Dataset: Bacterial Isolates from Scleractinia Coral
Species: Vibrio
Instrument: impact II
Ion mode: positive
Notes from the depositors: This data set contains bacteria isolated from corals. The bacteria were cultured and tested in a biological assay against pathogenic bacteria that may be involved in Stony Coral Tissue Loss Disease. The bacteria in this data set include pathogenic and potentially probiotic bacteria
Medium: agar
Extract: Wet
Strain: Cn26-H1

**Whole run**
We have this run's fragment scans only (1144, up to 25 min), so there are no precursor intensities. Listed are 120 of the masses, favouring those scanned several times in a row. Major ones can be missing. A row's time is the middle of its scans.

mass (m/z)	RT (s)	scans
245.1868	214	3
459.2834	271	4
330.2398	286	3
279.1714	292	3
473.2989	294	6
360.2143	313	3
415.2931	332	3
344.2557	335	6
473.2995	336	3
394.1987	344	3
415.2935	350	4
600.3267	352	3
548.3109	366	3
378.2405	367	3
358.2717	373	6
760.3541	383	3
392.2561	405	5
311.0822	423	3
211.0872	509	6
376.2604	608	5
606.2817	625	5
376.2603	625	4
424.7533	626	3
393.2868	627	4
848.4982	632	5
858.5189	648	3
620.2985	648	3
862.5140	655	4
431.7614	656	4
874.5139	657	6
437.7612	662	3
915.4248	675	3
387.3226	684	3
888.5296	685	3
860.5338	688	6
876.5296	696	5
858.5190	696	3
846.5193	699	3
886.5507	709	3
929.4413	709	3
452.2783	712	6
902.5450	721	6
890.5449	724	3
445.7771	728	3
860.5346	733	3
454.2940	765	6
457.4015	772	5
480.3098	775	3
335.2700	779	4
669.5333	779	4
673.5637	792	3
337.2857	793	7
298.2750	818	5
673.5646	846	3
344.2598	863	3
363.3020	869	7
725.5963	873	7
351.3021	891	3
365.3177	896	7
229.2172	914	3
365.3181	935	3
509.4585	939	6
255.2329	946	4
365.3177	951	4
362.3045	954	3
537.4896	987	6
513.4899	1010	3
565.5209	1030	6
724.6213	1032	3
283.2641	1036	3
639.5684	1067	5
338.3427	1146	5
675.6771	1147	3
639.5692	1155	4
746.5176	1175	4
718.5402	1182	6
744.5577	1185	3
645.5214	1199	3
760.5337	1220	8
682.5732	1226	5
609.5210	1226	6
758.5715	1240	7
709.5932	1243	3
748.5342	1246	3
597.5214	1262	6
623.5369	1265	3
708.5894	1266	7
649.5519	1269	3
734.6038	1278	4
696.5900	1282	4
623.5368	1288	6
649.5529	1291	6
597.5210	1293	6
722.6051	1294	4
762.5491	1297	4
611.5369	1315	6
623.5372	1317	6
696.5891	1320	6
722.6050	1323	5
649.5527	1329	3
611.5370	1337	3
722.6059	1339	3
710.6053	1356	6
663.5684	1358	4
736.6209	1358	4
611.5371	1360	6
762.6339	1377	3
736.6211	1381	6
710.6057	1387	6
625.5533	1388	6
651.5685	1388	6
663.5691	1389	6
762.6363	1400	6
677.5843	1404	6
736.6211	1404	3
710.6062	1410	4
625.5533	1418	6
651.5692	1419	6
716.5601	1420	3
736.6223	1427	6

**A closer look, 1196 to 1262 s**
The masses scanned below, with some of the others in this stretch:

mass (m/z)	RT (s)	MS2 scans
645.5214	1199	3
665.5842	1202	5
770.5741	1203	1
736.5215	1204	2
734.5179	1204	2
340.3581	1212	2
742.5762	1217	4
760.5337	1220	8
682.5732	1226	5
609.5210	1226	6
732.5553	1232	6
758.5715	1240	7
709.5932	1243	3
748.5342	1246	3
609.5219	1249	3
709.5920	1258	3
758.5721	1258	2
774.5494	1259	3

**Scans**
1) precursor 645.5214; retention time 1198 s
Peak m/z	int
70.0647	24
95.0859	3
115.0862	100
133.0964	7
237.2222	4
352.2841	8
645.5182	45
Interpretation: [M+H]+ of C39H68N2O5; a weak lead is CCC=CCC=CCC=CCC=CCCCCC(=O)OC(CCCCCCCC)CCCCCCC(=O)NC(CCCN)C(=O)O or something close to it.
Annotated peaks:
- 645.5182 precursor
- 352.2841 C21H38NO3+
- 237.2222 C16H29O+
- 133.0964 C5H13N2O2+
- 115.0862 C5H11N2O+
- 70.0647 C4H8N+
Ranked candidates for C39H68N2O5 [M+H]+:
- CCC=CCC=CCC=CCC=CCCCCC(=O)OC(CCCCCCCC)CCCCCCC(=O)NC(CCCN)C(=O)O: 34%
- CCC=CCC=CCC=CCC=CCCCCCCC(=O)OC(CCCCCC)CCCCCCC(=O)NC(CCCN)C(=O)O: 4%
- CCC=CCC=CCC=CCC=CCCC(=O)OC(CCCCCCCCC)CCCCCCCC(=O)NC(CCCN)C(=O)O: 4%
- something else: 58%

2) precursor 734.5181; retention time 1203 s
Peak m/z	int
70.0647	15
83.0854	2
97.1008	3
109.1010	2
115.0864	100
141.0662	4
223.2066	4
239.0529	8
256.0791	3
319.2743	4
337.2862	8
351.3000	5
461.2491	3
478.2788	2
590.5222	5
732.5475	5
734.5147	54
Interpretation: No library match. No formula scored well. Small ions: 115.0864 C5H11N2O+, 70.0647 C4H8N+. Often a marker: 70.0647 (proline immonium); isomers are possible.

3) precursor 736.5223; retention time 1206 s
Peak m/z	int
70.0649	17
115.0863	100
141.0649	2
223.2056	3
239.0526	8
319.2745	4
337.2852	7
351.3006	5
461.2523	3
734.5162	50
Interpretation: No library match. No formula scored well. Small ions: 115.0863 C5H11N2O+, 70.0649 C4H8N+. Often a marker: 70.0649 (proline immonium); isomers are possible.

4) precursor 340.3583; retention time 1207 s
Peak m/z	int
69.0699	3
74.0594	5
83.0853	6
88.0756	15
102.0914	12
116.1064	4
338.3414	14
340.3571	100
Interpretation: [M+H]+ of C22H45NO; a weak lead is Docosanamide, CCCCCCCCCCCCCCCCCCCCCC(N)=O or something close to it. Likely class: Fatty Acyls.
Annotated peaks:
- 340.3571 precursor
- 116.1064 C6H14NO+
- 102.0914 C5H12NO+
- 88.0756 C4H10NO+
- 83.0853 C6H11+
- 74.0594 C3H8NO+
- 69.0699 C5H9+

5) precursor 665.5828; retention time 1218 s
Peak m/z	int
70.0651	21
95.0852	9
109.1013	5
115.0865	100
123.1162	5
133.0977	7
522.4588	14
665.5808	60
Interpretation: [M+H]+ of C40H76N2O5; a weak lead is CCCCCCCCCC=CCCCCCCCCCC(=O)OC(CCCCCC)CCCCCCC(=O)NC(CCCN)C(=O)O or something close to it.
Annotated peaks:
- 665.5808 precursor
- 133.0977 C5H13N2O2+
- 123.1162 C9H15+
- 115.0865 C5H11N2O+
- 109.1013 C8H13+
- 95.0852 C7H11+
- 70.0651 C4H8N+

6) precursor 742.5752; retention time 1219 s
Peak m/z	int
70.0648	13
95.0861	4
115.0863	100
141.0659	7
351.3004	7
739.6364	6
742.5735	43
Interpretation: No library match. No formula scored well. Small ions: 141.0659 C6H9N2O2+, 115.0863 C5H11N2O+, 70.0648 C4H8N+.

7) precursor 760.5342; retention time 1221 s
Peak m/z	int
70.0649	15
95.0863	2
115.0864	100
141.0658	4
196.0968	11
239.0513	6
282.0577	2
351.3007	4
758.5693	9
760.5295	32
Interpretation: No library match. No formula scored well. Small ions: 115.0864 C5H11N2O+, 70.0649 C4H8N+.

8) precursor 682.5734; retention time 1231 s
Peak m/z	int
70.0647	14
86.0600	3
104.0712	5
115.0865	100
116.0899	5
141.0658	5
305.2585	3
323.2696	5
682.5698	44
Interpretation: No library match. No formula scored well. Small ions: 141.0658 C6H9N2O2+, 115.0865 C5H11N2O+, 104.0712 C4H10NO2+, 70.0647 C4H8N+.

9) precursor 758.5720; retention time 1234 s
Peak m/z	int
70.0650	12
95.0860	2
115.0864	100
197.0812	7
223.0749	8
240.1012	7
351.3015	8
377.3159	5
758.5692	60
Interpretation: Best ion formula, uncertain: C42H81NO8P+. This scan alone may not settle the call. Some main peaks are unassigned, so the spectrum may be mixed.

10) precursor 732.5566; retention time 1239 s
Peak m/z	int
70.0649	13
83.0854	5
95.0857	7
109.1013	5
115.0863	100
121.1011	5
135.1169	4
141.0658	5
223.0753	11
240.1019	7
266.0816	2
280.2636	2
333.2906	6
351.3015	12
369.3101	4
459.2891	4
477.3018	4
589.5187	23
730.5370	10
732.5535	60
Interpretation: Best ion formula, uncertain: C40H79NO8P+. This scan alone may not settle the call.

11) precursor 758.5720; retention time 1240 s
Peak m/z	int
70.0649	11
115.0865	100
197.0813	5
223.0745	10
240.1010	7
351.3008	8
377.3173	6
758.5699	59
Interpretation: Best ion formula, uncertain: C42H81NO8P+. This scan alone may not settle the call. Some main peaks are unassigned, so the spectrum may be mixed.

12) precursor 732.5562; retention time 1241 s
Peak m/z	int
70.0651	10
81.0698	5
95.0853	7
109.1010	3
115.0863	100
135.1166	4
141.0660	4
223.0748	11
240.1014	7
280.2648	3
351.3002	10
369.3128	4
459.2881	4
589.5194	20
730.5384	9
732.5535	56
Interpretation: Best ion formula, uncertain: C40H79NO8P+. This scan alone may not settle the call. Some main peaks are unassigned, so the spectrum may be mixed.

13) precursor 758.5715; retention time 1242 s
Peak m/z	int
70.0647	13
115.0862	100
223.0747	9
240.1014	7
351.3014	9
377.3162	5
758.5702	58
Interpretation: Best ion formula, uncertain: C42H81NO8P+. This scan alone may not settle the call. Some main peaks are unassigned, so the spectrum may be mixed.

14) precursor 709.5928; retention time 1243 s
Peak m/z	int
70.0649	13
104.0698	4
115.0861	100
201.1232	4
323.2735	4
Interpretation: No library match. No formula scored well. Small ions: 115.0861 C5H11N2O+, 70.0649 C4H8N+.

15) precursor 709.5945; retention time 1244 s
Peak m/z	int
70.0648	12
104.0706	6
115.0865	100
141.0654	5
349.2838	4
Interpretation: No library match. No formula scored well. Small ions: 141.0654 C6H9N2O2+, 115.0865 C5H11N2O+, 104.0706 C4H10NO2+, 70.0648 C4H8N+.

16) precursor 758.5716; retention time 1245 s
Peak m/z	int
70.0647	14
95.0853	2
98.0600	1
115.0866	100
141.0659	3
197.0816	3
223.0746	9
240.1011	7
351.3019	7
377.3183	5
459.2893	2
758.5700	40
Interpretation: Best ion formula, uncertain: C42H81NO8P+. This scan alone may not settle the call. Some main peaks are unassigned, so the spectrum may be mixed.

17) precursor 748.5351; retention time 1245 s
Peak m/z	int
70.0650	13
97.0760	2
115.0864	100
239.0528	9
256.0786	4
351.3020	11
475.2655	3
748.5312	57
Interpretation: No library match. No formula scored well. Small ions: 115.0864 C5H11N2O+, 70.0650 C4H8N+.

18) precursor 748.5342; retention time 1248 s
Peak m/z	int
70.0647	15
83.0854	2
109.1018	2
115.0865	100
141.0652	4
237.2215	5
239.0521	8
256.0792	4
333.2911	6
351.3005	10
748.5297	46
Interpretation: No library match. No formula scored well. Small ions: 115.0865 C5H11N2O+, 70.0647 C4H8N+. Often a marker: 70.0647 (proline immonium); isomers are possible.

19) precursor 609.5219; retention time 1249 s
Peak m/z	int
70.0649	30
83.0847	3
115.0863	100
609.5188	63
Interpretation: Best ion formula, uncertain: C36H69N2O5+.
Annotated peaks:
- 609.5188 precursor
- 115.0863 C5H11N2O+
- 70.0649 C4H8N+

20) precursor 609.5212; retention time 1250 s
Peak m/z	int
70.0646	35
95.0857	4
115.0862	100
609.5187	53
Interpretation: C36H69N2O5+; most likely C36H68N2O5 as [M+H]+. No structure assigned.
Annotated peaks:
- 609.5187 precursor
- 115.0862 C5H11N2O+
- 70.0646 C4H8N+
Ranked candidates for C36H68N2O5 [M+H]+:
- CCCCCC=CCCCCCCCC(=O)OC(CCCCCCCC)CCCCCCC(=O)NC(CCCN)C(=O)O: 7%
- CCCCCCC=CCCCCCCCC(=O)OC(CCCCCCC)CCCCCCC(=O)NC(CCCN)C(=O)O: 6%
- CCCCCCCC=CCCCCCCCC(=O)OC(CCCCCC)CCCCCCC(=O)NC(CCCN)C(=O)O: 6%
- CCCCCCCCC=CCCCCCCCC(=O)OC(CCCCCC)CCCCCC(=O)NC(CCCN)C(=O)O: 6%
- CCCCC=CCCCCCCCC(=O)OC(CCCCCCCC)CCCCCCCC(=O)NC(CCCN)C(=O)O: 5%
- something else: 70%

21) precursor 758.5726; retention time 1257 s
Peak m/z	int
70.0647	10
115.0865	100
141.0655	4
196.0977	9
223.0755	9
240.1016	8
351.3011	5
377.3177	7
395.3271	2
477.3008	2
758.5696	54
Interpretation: The ion is C42H81NO8P+. This scan alone may not settle the call. Some main peaks are unassigned, so the spectrum may be mixed.

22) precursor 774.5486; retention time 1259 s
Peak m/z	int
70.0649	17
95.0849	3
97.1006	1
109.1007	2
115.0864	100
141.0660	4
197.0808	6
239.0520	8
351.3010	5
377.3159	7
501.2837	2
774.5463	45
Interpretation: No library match. No formula scored well. Small ions: 115.0864 C5H11N2O+, 70.0649 C4H8N+. Often a marker: 70.0649 (proline immonium); isomers are possible.

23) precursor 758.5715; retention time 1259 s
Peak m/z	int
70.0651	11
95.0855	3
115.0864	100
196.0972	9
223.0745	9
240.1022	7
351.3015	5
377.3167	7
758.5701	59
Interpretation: The ion is C42H81NO8P+. This scan alone may not settle the call. Some main peaks are unassigned, so the spectrum may be mixed.

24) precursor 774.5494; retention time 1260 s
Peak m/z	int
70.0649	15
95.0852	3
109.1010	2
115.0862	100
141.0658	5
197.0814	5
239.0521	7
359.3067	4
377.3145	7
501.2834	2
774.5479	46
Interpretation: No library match. No formula scored well. Small ions: 115.0862 C5H11N2O+, 70.0649 C4H8N+. Often a marker: 70.0649 (proline immonium); isomers are possible.

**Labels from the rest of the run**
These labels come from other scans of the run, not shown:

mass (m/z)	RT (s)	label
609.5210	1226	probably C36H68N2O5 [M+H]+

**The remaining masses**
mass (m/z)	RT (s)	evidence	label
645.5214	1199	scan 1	tentatively CCC=CCC=CCC=CCC=CCCCCC(=O)OC(CCCCCCCC)CCCCCCC(=O)NC(CCCN)C(=O)O or an isomer, C39H68N2O5 [M+H]+
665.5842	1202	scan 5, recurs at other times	tentatively CCCCCCCCCC=CCCCCCCCCCC(=O)OC(CCCCCC)CCCCCCC(=O)NC(CCCN)C(=O)O or an isomer, C40H76N2O5 [M+H]+ (perhaps background, or a peak's tail)
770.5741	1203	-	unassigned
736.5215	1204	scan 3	unassigned
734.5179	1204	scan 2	unassigned
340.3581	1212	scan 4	tentatively Docosanamide or an isomer, C22H45NO [M+H]+, usually a lab contaminant
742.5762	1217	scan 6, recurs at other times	unassigned (perhaps background, or a peak's tail)
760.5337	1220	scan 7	unassigned
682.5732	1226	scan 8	unassigned
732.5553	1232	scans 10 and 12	tentatively C40H79NO8P+
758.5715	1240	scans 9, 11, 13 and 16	tentatively C42H81NO8P+ (the spectrum may be mixed)
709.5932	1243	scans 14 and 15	unassigned
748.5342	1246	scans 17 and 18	unassigned
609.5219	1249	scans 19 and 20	probably C36H68N2O5 [M+H]+
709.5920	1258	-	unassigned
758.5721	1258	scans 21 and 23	probably C42H81NO8P+ (the spectrum may be mixed)
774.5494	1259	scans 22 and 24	unassigned